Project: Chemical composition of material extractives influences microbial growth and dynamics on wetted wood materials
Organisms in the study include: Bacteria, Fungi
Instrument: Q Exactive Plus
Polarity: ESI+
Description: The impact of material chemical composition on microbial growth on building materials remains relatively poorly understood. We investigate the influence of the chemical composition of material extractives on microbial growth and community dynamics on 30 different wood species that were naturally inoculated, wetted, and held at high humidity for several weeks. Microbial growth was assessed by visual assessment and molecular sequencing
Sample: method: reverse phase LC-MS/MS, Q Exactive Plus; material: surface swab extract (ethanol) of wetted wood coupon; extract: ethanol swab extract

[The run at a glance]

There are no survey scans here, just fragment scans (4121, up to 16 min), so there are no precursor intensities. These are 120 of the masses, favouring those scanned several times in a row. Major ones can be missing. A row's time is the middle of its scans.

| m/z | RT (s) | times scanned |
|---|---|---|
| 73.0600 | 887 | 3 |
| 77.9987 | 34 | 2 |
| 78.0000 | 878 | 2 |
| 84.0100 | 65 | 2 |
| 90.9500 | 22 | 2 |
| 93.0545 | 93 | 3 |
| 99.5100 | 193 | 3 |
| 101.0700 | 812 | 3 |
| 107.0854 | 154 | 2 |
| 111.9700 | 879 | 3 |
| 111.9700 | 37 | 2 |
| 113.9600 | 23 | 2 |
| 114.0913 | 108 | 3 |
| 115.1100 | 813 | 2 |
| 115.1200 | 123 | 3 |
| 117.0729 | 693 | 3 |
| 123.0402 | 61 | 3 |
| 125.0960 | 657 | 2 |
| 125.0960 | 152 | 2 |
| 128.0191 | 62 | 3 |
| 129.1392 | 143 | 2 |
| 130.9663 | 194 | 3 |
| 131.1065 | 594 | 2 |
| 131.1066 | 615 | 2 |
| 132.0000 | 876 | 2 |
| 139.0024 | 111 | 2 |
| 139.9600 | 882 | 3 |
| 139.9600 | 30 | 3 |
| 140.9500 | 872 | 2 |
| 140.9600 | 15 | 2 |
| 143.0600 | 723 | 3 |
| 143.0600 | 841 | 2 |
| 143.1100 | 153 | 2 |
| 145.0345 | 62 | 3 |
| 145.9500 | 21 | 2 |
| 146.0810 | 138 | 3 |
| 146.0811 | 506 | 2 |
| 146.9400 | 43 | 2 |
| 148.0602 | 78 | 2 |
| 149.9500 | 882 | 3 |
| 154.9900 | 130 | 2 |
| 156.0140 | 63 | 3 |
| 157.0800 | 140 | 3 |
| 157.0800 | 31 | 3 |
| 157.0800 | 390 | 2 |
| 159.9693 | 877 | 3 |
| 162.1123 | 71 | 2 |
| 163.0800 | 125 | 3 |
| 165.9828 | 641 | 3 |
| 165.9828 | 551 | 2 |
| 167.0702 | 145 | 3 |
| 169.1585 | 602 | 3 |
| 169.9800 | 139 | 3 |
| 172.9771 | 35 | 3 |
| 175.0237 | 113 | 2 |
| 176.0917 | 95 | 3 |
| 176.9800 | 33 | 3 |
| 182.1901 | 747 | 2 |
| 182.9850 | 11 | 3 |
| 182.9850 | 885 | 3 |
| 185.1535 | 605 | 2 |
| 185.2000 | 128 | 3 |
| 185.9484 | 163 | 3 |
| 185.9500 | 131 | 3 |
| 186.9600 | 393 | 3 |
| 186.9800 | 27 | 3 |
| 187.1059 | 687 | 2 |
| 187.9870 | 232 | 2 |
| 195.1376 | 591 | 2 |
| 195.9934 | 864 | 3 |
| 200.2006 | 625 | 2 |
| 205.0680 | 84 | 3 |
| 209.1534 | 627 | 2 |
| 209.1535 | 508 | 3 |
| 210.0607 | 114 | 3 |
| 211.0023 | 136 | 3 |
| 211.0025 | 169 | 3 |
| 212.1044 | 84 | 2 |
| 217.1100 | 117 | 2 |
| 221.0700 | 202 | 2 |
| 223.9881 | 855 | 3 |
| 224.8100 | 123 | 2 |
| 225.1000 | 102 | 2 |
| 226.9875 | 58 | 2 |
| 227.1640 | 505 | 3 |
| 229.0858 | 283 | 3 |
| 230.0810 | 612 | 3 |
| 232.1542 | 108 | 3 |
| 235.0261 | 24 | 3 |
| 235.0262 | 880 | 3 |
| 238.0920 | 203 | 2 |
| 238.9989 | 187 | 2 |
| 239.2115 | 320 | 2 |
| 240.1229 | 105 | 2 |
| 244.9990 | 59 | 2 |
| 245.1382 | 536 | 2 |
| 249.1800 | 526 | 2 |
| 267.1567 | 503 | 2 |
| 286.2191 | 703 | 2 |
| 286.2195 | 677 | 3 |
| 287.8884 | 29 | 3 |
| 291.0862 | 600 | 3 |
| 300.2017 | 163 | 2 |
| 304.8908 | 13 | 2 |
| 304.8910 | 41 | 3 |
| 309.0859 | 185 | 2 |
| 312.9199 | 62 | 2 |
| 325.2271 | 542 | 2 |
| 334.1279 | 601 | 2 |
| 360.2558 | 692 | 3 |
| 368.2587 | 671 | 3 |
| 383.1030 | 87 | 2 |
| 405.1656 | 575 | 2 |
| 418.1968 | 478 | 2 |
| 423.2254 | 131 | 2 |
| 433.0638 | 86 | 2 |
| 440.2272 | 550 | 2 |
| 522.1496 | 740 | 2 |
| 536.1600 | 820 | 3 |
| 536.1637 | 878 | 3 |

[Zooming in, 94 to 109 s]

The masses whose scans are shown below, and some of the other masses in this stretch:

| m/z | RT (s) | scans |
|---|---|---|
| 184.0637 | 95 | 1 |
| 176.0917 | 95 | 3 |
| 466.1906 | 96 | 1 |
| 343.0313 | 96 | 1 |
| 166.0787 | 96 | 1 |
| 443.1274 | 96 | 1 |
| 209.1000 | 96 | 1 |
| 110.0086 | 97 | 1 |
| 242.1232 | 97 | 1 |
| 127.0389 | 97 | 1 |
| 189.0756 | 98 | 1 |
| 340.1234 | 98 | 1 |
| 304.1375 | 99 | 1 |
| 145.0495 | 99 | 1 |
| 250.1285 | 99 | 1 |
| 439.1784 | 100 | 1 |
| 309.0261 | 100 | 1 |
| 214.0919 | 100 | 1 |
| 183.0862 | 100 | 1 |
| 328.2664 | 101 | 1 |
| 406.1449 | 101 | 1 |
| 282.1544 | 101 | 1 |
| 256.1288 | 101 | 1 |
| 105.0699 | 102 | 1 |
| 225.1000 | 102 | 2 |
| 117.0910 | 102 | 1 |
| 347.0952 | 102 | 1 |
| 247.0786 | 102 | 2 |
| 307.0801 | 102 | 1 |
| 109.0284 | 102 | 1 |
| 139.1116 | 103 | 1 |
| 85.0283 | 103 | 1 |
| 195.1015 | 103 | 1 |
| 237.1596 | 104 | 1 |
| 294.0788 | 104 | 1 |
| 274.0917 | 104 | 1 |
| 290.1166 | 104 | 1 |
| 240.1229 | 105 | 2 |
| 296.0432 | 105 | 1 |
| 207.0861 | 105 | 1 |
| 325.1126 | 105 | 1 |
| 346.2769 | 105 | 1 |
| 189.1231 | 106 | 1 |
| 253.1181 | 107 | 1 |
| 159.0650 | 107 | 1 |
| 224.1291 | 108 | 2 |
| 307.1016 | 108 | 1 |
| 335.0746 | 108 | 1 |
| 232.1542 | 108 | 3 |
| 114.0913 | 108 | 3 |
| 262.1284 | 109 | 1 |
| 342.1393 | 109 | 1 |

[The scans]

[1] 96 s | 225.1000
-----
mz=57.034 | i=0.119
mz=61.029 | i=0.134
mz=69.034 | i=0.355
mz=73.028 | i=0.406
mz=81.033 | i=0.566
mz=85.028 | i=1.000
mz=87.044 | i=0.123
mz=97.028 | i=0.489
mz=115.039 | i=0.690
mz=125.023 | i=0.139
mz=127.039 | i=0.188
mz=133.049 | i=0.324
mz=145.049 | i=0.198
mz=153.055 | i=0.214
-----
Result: Formula candidates: C9H13N4O3+ 0.10. Low-mass fragments fit 87.044 C4H7O2+, 73.028 C3H5O2+, 61.029 C2H5O2+, 57.034 C3H5O+.

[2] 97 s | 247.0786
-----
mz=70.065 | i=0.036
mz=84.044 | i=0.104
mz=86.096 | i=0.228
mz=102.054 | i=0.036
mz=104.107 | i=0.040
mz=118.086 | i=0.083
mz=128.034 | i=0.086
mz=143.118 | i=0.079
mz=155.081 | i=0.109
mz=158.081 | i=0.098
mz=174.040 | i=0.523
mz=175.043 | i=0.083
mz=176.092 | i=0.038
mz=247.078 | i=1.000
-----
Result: Low-mass fragments fit 102.054 C4H8NO2+, 70.065 C4H8N+.

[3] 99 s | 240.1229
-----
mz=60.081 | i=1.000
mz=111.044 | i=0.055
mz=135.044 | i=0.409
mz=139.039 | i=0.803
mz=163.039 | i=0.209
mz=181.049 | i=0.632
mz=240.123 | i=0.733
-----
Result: The ion is C12H18NO4+. Likely class: Carboxylic acids and derivatives.
Candidates for C12H17NO4 [M]+, with the chance of each: 3-(3,4-dihydroxyphenyl)-2-(trimethylazaniumyl)propanoate, C[N+](C)(C)C(Cc1ccc(O)c(O)c1)C(=O)[O-]: 40% | none of these: 60%
Assigned peaks: 60.081 = C3H10N+ | 111.044 = C6H7O2+ | 135.044 = C8H7O2+ | 139.039 = C7H7O3+ | 163.039 = C9H7O3+ | 181.049 = C9H9O4+ (loss of C3H9N) | 240.123 = C12H18NO4+ (precursor)

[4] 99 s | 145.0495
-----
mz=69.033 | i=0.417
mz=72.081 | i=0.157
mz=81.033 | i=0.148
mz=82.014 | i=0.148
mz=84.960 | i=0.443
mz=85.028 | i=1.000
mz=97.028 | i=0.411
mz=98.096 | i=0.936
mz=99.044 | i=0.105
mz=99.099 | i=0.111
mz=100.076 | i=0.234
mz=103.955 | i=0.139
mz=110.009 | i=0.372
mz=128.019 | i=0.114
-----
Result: The ion is C6H9O4+. This scan alone may not settle the call.

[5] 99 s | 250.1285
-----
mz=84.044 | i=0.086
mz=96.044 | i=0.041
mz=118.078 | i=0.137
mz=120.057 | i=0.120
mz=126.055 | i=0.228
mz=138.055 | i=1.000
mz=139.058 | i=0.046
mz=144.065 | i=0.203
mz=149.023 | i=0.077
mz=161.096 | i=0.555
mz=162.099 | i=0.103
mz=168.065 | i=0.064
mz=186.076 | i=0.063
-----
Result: [M+H]+ of C10H19NO6; a weak lead is CCOC1OC(CO)C(O)C(O)C1NC(C)=O or something close to it. Likely class: Organooxygen compounds.
Candidates for C10H19NO6 [M+H]+, with the chance of each: CCOC1OC(CO)C(O)C(O)C1NC(C)=O: 35% | COC1OC(CO)C(O)C(OC)C1NC(C)=O: 4% | none of these: 61%
Assigned peaks: 84.044 = C4H6NO+ | 96.044 = C5H6NO+ | 126.055 = C6H8NO2+ | 138.055 = C7H8NO2+ | 144.065 = C6H10NO3+ | 168.065 = C8H10NO3+ | 186.076 = C8H12NO4+

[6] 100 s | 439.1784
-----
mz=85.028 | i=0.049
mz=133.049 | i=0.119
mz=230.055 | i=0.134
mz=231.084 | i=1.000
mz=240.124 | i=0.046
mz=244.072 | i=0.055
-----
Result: [2M+Na]+ of C8H16O6; a weak lead is Eleutheroside C, CCOC1OC(CO)C(O)C(O)C1O or something close to it. Likely class: Organooxygen compounds. Another ion of the same compound would help confirm this.
Assigned peaks: 85.028 = C4H5O2+ | 133.049 = C5H9O4+

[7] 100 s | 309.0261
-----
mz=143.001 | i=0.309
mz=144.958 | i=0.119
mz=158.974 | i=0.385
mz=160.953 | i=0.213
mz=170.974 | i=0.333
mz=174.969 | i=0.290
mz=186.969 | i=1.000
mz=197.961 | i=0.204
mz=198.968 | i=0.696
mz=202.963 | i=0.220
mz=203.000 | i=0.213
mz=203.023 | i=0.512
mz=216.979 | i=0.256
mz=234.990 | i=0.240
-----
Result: Reads as inorganic or metal-containing ion.

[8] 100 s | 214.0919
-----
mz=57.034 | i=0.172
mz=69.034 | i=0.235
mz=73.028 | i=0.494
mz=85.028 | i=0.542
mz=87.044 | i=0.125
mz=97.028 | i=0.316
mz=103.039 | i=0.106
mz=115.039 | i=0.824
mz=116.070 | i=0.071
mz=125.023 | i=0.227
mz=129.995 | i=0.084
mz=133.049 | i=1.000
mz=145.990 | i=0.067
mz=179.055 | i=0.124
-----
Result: The ion is C6H16NO7+.
Assigned peaks: 57.034 = C3H5O+ | 69.034 = C4H5O+ | 73.028 = C3H5O2+ | 85.028 = C4H5O2+ | 87.044 = C4H7O2+ | 97.028 = C5H5O2+ | 103.039 = C4H7O3+ | 115.039 = C5H7O3+ | 125.023 = C6H5O3+ | 133.049 = C5H9O4+ | 179.055 = C6H11O6+ (loss of H2O + NH3)

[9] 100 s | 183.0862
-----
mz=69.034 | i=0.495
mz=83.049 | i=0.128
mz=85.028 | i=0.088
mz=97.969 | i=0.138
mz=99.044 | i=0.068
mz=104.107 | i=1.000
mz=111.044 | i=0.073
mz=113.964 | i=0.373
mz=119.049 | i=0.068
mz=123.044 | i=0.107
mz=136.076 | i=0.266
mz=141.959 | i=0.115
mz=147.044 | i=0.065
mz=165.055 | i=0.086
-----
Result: The ion is C6H15O6+. Much of the strong signal is not assigned to this ion.

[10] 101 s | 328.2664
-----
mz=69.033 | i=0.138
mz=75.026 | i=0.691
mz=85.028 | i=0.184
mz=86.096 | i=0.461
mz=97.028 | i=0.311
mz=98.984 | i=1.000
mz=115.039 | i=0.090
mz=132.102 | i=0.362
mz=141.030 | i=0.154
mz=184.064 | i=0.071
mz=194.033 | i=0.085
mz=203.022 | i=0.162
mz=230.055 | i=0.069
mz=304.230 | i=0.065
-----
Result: Low-mass fragments fit 86.096 C5H12N+. Commonly read as 86.096 (leucine or isoleucine immonium), though other structures fit.

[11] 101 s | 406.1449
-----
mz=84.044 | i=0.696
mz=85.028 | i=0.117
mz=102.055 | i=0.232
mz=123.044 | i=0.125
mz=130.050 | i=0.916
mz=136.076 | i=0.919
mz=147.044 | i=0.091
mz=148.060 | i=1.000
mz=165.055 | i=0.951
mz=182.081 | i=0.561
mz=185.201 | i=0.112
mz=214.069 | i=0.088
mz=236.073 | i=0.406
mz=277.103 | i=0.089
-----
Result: Ion formula probably C15H24N3O10+.
Candidates for C15H23N3O10 [M+H]+, with the chance of each: H-gamma-Glu-gamma-Glu-Glu-OH, NC(CCC(=O)NC(CCC(=O)NC(CCC(=O)O)C(=O)O)C(=O)O)C(=O)O: 39% | H-Glu-Glu-Glu-OH, NC(CCC(=O)O)C(=O)NC(CCC(=O)O)C(=O)NC(CCC(=O)O)C(=O)O: 6% | none of these: 55%
Assigned peaks: 84.044 = C4H6NO+ | 85.028 = C4H5O2+ | 102.055 = C4H8NO2+ | 123.044 = C7H7O2+ | 130.050 = C5H8NO3+ | 136.076 = C8H10NO+ | 147.044 = C9H7O2+ | 148.060 = C5H10NO4+ | 165.055 = C9H9O3+ | 182.081 = C9H12NO3+ | 214.069 = C9H12NO5+ | 277.103 = C10H17N2O7+

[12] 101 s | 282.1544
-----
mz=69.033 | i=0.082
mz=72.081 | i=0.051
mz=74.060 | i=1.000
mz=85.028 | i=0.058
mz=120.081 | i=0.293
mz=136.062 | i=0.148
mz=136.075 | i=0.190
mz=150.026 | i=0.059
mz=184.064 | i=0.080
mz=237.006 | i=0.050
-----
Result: Formula candidates: C11H24NO7+ 0.36. Low-mass fragments fit 74.060 C3H8NO+, 72.081 C4H10N+.

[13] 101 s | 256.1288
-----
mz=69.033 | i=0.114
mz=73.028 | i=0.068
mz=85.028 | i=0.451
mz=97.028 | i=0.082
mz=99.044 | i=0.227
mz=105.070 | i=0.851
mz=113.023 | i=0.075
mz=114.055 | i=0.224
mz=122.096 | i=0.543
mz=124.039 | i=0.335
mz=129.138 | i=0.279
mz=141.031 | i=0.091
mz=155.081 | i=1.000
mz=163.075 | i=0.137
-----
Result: Formula candidates: C11H18N3O4+ 0.48. Low-mass fragments fit 129.138 C7H17N2+, 73.028 C3H5O2+.

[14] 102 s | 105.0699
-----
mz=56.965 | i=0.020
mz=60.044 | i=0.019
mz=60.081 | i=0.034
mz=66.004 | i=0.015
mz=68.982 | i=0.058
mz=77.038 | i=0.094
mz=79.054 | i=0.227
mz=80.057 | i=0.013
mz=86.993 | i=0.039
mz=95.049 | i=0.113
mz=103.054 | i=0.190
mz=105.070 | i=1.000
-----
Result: The ion is C8H9+. This scan alone may not settle the call.

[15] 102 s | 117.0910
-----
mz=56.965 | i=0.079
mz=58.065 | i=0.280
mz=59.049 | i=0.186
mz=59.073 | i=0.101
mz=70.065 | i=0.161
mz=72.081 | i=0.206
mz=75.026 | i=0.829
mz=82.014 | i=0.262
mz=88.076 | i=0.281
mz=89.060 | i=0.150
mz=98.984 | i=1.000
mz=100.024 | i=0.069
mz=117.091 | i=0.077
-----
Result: Neutral losses: C2H4 to 89.060. Low-mass fragments fit 89.060 C4H9O2+, 88.076 C4H10NO+, 72.081 C4H10N+, 70.065 C4H8N+, 59.049 C3H7O+, 58.065 C3H8N+. Commonly read as 70.065 (proline immonium), though other structures fit.

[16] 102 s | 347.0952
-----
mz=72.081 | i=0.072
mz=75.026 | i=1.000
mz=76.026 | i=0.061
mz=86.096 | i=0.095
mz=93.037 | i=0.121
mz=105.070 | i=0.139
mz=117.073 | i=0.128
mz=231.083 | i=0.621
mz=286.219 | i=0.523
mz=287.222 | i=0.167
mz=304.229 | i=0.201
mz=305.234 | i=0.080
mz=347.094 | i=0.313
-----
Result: Ion formula probably C12H20NaO10+. Another ion of the same compound would help confirm this. Much of the strong signal is not assigned to this ion.

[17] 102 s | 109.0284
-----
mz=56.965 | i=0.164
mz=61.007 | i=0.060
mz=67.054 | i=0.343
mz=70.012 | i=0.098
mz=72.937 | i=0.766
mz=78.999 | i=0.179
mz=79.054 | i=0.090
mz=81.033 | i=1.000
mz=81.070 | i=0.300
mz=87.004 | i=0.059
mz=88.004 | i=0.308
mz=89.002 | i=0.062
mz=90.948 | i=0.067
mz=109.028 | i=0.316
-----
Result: The ion is C6H5O2+.

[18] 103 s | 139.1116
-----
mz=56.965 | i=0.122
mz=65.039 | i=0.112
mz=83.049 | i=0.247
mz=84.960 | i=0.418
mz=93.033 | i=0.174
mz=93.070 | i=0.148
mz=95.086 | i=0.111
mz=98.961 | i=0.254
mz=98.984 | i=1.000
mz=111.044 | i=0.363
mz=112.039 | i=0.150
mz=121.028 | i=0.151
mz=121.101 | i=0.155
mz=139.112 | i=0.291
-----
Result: The ion is C9H15O+. Much of the strong signal is not assigned to this ion.

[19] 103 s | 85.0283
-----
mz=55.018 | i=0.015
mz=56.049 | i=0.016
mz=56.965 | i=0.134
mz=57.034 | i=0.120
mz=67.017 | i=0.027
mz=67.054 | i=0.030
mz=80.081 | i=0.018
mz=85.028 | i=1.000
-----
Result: The ion is C4H5O2+. This scan alone may not settle the call.

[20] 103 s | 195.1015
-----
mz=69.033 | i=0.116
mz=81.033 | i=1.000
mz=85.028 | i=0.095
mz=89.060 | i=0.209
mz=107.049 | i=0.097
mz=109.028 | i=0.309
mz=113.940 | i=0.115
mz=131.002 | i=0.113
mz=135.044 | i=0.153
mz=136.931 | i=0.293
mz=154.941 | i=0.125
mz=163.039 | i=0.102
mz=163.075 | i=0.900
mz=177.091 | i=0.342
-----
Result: Ion C11H15O3+, likely [M+H]+ of C11H14O3; structure open.
Assigned peaks: 69.033 = C4H5O+ | 81.033 = C5H5O+ | 85.028 = C4H5O2+ | 107.049 = C7H7O+ (loss of C4H8O2) | 109.028 = C6H5O2+ (loss of C5H10O) | 135.044 = C8H7O2+ (loss of C3H8O) | 163.075 = C10H11O2+ (loss of CH4O) | 177.091 = C11H13O2+ (loss of H2O)

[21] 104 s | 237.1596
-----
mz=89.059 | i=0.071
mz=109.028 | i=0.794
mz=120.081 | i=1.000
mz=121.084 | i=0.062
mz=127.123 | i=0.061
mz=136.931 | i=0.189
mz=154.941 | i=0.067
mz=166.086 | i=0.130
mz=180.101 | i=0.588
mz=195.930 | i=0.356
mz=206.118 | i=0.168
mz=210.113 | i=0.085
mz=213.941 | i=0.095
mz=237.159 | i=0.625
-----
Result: Ion C13H21N2O2+, likely [M+H]+ of C13H20N2O2; structure open.
Assigned peaks: 109.028 = C6H5O2+ | 120.081 = C8H10N+ | 127.123 = C7H15N2+ | 166.086 = C9H12NO2+ (loss of C4H9N) | 180.101 = C10H14NO2+ (loss of C3H7N) | 206.118 = C12H16NO2+ (loss of CH5N) | 237.159 = C13H21N2O2+ (precursor)

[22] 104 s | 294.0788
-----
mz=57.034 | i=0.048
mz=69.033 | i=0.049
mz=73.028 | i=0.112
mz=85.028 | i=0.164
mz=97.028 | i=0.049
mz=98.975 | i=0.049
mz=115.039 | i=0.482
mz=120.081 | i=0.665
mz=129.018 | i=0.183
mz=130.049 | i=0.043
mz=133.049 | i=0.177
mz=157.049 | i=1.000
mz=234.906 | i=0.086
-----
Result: Formula candidates: C14H16NO4S+ 0.44. Low-mass fragments fit 73.028 C3H5O2+.

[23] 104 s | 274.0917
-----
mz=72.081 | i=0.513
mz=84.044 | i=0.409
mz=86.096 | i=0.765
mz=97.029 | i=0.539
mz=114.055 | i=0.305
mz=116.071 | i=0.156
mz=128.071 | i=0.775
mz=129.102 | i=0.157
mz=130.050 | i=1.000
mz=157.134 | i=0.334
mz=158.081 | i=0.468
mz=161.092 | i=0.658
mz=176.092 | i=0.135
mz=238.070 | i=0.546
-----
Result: Ion formula probably C11H16NO7+.
Assigned peaks: 72.081 = C4H10N+ | 84.044 = C4H6NO+ | 86.096 = C5H12N+ | 97.029 = C5H5O2+ | 114.055 = C5H8NO2+ | 116.071 = C5H10NO2+ | 128.071 = C6H10NO2+ | 130.050 = C5H8NO3+ | 158.081 = C7H12NO3+ | 176.092 = C7H14NO4+ (loss of C4H2O3) | 238.070 = C11H12NO5+ (loss of 2 H2O)

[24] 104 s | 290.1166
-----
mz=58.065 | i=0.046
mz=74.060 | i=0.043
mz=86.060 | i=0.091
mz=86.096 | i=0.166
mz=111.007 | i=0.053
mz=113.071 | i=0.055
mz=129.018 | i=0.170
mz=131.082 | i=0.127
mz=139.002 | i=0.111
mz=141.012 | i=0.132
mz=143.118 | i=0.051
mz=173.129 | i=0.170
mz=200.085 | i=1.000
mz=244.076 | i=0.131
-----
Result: Formula candidates: C11H20N3O4S+ 0.17. Neutral losses: C2H6O to 244.076. Low-mass fragments fit 86.096 C5H12N+, 86.060 C4H8NO+. Commonly read as 86.096 (leucine or isoleucine immonium), though other structures fit.

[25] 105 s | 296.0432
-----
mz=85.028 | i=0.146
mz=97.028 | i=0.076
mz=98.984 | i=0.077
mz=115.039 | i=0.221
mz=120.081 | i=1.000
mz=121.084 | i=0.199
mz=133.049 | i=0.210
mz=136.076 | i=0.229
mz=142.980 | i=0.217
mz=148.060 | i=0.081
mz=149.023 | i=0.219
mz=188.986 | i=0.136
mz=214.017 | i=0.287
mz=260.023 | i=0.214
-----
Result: Formula candidates: C9H14NO8S+ 0.29. Neutral losses: 2 H2O to 260.023.

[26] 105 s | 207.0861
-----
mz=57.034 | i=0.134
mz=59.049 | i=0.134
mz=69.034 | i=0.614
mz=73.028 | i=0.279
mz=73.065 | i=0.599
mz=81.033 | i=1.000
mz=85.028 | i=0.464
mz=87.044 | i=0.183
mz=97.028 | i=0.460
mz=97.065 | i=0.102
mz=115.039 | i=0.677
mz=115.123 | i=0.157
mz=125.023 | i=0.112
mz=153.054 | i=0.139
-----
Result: The ion is C8H15O6+.
Assigned peaks: 57.034 = C3H5O+ | 59.049 = C3H7O+ | 69.034 = C4H5O+ | 73.028 = C3H5O2+ | 73.065 = C4H9O+ | 81.033 = C5H5O+ | 85.028 = C4H5O2+ | 87.044 = C4H7O2+ | 97.028 = C5H5O2+ | 97.065 = C6H9O+ | 115.039 = C5H7O3+ (loss of C3H8O3) | 125.023 = C6H5O3+ | 153.054 = C8H9O3+ (loss of 3 H2O)

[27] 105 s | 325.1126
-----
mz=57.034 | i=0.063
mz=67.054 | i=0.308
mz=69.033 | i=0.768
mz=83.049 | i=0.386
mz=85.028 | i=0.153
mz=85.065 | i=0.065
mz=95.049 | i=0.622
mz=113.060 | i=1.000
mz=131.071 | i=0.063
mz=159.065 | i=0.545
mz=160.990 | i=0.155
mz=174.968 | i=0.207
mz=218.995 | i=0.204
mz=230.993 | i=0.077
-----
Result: Ion C12H21O10+, likely [M+H]+ of C12H20O10; structure open.
Assigned peaks: 57.034 = C3H5O+ | 67.054 = C5H7+ | 69.033 = C4H5O+ | 83.049 = C5H7O+ | 85.028 = C4H5O2+ | 85.065 = C5H9O+ | 95.049 = C6H7O+ | 113.060 = C6H9O2+ | 131.071 = C6H11O3+ | 159.065 = C7H11O4+

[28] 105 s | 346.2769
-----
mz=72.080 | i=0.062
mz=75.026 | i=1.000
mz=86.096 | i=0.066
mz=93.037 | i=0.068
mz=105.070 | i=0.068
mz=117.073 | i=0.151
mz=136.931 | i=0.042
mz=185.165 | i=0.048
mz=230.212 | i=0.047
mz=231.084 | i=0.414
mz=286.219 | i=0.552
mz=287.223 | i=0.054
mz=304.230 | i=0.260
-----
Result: Neutral losses: C3H6 to 304.230. Low-mass fragments fit 86.096 C5H12N+, 72.080 C4H10N+.

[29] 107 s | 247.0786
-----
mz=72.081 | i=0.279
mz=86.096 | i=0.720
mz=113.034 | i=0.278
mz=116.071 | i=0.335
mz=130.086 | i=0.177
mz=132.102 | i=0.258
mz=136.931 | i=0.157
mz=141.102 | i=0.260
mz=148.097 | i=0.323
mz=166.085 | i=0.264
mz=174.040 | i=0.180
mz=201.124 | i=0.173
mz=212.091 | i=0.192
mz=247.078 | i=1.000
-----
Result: Low-mass fragments fit 116.071 C5H10NO2+, 72.081 C4H10N+.

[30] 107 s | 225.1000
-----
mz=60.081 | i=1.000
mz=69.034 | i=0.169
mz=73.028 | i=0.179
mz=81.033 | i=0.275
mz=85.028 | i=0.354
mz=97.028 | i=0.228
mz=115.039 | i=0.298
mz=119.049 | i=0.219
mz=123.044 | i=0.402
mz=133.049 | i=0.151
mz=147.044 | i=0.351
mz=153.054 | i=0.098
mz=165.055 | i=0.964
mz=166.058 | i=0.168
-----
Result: Low-mass fragments fit 73.028 C3H5O2+, 60.081 C3H10N+.

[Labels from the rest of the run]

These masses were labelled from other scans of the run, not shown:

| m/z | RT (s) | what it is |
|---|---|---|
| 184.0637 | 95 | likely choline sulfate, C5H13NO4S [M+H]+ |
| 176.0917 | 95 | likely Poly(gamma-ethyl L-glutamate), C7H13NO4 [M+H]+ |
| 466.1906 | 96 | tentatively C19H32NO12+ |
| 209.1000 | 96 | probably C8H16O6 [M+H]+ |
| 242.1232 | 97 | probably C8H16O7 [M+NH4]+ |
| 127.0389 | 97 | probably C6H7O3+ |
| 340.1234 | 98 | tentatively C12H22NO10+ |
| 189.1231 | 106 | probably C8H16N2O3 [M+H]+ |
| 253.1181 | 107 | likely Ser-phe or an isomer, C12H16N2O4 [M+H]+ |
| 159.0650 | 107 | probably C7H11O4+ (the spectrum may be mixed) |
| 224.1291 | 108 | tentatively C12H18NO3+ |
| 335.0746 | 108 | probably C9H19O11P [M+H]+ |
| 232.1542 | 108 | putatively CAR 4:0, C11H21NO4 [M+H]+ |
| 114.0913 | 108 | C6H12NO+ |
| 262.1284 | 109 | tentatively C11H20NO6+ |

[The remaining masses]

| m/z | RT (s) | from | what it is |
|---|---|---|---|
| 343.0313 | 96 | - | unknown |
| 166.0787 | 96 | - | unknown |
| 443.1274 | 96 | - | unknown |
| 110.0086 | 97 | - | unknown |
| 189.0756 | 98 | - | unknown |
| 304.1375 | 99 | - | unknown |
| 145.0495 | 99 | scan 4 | probably C6H9O4+ |
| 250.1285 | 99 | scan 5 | tentatively CCOC1OC(CO)C(O)C(O)C1NC(C)=O or an isomer, C10H19NO6 [M+H]+ |
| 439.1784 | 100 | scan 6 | tentatively Eleutheroside C or an isomer, C8H16O6 [2M+Na]+ |
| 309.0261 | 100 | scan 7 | probably an inorganic or metal-containing ion |
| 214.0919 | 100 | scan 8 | C6H16NO7+ |
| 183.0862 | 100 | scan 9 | probably C6H15O6+ (the spectrum may be mixed) |
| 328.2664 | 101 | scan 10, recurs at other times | unknown (perhaps background, or a peak's tail) |
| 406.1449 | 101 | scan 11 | tentatively C15H24N3O10+ |
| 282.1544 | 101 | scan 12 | unknown |
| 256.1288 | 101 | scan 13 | unknown |
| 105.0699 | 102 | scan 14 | probably C8H9+ |
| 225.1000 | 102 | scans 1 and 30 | unknown |
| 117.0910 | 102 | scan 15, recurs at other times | unknown (perhaps background, or a peak's tail) |
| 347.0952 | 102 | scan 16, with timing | probably [M+Na]+ of the molecule that gives 325.1126 (C12H20O10) |
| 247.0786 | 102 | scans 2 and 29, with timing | probably [M+Na]+ of the molecule that gives 242.1232 (C8H16O7) |
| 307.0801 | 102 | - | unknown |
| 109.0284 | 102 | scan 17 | probably C6H5O2+ |
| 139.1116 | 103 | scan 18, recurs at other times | probably C9H15O+ (the spectrum may be mixed) (perhaps background, or a peak's tail) |
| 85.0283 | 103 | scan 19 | probably C4H5O2+ |
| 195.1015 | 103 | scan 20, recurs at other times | probably C11H14O3 [M+H]+ (perhaps background, or a peak's tail) |
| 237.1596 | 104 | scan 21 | probably C13H20N2O2 [M+H]+ |
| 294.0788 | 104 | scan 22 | unknown |
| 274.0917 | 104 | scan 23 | tentatively C11H16NO7+ |
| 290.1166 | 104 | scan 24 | unknown |
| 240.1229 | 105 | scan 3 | C12H18NO4+ |
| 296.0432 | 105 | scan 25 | unknown |
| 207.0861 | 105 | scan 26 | C8H15O6+ |
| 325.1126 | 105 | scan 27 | probably C12H20O10 [M+H]+ |
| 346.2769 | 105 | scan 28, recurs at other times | unknown (perhaps background, or a peak's tail) |
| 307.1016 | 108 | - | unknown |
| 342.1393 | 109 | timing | probably [M+NH4]+ of the molecule that gives 325.1126 (C12H20O10) |

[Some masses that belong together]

- At 97 s, 2 masses probably come from one molecule, C8H16O7: 242.1232 [M+NH4]+ and 247.0786 [M+Na]+.
- At 105 s, 3 masses probably come from one molecule, C12H20O10: 325.1126 [M+H]+, 347.0952 [M+Na]+ and 342.1393 [M+NH4]+.